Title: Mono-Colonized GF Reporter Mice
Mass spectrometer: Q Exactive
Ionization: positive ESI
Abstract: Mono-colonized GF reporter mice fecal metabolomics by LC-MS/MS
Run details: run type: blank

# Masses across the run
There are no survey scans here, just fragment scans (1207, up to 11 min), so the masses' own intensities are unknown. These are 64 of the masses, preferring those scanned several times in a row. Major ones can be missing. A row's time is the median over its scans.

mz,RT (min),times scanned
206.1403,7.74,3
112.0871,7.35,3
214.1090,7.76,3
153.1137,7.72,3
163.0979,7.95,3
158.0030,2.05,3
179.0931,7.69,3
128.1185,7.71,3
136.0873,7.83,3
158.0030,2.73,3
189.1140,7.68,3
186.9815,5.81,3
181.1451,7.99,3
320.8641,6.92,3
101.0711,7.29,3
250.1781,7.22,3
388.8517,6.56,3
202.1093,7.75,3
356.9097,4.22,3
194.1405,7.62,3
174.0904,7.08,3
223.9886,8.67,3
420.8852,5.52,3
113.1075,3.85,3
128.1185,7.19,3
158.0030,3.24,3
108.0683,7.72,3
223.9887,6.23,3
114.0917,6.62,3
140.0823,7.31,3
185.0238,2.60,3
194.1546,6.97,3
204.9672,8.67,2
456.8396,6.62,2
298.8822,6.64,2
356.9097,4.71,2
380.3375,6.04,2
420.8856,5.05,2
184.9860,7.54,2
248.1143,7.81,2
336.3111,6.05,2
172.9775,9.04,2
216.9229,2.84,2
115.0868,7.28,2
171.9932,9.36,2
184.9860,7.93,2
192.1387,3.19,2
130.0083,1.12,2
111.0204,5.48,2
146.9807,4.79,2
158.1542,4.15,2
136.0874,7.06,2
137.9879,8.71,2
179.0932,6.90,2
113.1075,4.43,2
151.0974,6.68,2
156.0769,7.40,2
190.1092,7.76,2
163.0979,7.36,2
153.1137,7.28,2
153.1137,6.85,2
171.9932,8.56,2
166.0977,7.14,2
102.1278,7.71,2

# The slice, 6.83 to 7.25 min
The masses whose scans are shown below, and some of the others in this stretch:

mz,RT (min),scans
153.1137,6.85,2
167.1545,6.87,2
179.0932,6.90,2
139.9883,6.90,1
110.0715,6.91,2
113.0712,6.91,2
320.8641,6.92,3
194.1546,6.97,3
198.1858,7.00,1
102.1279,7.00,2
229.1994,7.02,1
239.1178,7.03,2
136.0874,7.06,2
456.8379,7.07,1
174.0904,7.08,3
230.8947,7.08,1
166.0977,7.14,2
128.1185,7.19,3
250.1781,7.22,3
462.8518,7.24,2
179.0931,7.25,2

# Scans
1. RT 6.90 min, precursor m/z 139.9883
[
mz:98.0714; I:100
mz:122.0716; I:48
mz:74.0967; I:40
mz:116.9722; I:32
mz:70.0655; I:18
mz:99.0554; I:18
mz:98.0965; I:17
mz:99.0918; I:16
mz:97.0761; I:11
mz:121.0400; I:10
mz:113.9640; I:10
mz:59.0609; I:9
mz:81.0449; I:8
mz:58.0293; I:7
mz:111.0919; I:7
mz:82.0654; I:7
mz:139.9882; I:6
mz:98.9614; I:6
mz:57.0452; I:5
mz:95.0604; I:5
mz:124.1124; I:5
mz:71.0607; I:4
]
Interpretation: No confident match or formula.

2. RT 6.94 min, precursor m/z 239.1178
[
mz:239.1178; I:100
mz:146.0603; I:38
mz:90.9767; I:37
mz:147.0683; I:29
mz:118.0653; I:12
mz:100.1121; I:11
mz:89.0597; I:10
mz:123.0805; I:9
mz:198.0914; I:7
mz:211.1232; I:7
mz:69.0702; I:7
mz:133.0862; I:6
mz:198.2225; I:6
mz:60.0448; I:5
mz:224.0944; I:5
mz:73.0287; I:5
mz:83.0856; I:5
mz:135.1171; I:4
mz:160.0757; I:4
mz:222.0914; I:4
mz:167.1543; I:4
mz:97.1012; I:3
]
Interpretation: Likely formula C15H14N2O ([M+H]+, ion C15H15N2O+). This scan alone may not settle the call. (p = 0.86).
Assigned peaks:
- 60.0448 C2H6NO+
- 69.0702 C5H9+
- 118.0653 C8H8N+
- 123.0805 C8H11O+
- 146.0603 C9H8NO+ (C6H7N lost)
- 147.0683 C9H9NO+•
- 160.0757 C10H10NO+ (C5H5N lost)
- 198.0914 C13H12NO+ (C2H3N lost)
- 211.1232 C14H15N2+ (CO lost)
- 222.0914 C15H12NO+ (NH3 lost)
- 224.0944 C14H12N2O+•
- 239.1178 precursor
Ranked candidates for C15H14N2O [M+H]+:
- 1-methyl-3-(pyridin-4-ylmethyl)-3H-indol-2-one, CN1C(=O)C(Cc2ccncc2)c2ccccc21, p=0.09
- 1-methyl-3-(pyridin-3-ylmethyl)-3H-indol-2-one, CN1C(=O)C(Cc2cccnc2)c2ccccc21, p=0.03
- other, p=0.88

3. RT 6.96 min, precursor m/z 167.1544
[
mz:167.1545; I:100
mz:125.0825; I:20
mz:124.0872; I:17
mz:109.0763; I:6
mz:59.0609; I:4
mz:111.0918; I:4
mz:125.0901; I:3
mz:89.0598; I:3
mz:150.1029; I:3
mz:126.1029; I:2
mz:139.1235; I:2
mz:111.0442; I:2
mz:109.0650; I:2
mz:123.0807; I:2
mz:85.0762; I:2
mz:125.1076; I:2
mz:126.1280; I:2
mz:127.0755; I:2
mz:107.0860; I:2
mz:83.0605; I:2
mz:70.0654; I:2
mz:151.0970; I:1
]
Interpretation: Best ion formula, uncertain: C10H19N2+. The call may need more than this one scan.

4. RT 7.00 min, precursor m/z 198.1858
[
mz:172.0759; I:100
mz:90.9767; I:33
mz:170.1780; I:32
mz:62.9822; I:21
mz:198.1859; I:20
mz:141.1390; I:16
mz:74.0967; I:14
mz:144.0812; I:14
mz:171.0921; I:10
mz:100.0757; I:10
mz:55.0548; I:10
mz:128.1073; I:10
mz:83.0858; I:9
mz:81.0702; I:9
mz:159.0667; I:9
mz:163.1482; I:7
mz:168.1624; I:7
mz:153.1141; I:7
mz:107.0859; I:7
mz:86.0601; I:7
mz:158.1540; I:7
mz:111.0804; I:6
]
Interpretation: Ion formula C12H24NO+; adduct and structure open. This scan alone may not settle the call. Some main peaks are unassigned, so the spectrum may be mixed.

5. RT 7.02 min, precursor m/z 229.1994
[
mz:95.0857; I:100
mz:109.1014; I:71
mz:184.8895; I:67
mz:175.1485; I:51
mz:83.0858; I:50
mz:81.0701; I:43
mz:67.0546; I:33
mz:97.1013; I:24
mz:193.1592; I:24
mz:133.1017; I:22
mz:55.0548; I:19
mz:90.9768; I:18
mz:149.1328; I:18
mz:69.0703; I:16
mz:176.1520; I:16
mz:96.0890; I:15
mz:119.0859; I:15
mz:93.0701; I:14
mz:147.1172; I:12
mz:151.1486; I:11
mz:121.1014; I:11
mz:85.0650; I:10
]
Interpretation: Ion formula C13H26NO2+; adduct and structure open. What was isolated is the M+1 isotope of that ion. (p = 0.97)

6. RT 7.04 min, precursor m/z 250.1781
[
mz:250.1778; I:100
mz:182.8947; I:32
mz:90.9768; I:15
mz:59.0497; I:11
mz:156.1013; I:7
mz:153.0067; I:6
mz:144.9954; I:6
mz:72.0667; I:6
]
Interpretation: Ion formula C13H25NNaO2+; adduct and structure open. Another ion of the same compound would help confirm this.

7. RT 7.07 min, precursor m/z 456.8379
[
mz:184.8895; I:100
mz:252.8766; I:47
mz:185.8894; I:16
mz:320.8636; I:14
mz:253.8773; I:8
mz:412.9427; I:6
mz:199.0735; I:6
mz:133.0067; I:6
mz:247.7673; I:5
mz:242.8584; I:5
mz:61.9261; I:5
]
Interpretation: Likely inorganic or metal-containing ion. (p = 0.80)

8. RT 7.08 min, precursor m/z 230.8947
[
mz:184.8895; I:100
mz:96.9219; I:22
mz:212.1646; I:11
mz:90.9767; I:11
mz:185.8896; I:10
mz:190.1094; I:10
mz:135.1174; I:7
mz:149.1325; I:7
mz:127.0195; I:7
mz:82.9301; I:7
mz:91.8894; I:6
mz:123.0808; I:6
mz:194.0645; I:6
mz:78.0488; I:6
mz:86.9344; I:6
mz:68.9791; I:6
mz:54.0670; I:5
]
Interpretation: Likely inorganic or metal-containing ion. (p = 0.80)

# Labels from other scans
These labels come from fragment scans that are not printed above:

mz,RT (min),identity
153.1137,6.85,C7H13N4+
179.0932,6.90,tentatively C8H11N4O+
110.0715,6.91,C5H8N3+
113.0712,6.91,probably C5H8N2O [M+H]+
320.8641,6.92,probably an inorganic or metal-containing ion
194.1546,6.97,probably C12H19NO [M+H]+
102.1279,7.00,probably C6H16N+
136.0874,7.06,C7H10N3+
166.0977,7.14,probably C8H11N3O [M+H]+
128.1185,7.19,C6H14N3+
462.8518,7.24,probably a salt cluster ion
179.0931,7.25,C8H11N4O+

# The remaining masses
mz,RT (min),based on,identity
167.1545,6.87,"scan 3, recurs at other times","tentatively C10H19N2+ (perhaps background, or a peak's tail)"
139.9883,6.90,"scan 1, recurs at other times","not assigned (perhaps background, or a peak's tail)"
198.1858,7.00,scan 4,probably C12H24NO+ (the spectrum may be mixed)
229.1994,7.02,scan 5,perhaps an isotope peak of C13H26NO2+
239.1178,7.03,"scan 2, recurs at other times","probably C15H14N2O [M+H]+ (perhaps background, or a peak's tail)"
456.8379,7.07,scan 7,probably an inorganic or metal-containing ion
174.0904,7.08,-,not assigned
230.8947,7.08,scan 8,probably an inorganic or metal-containing ion
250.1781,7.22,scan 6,probably C13H25NNaO2+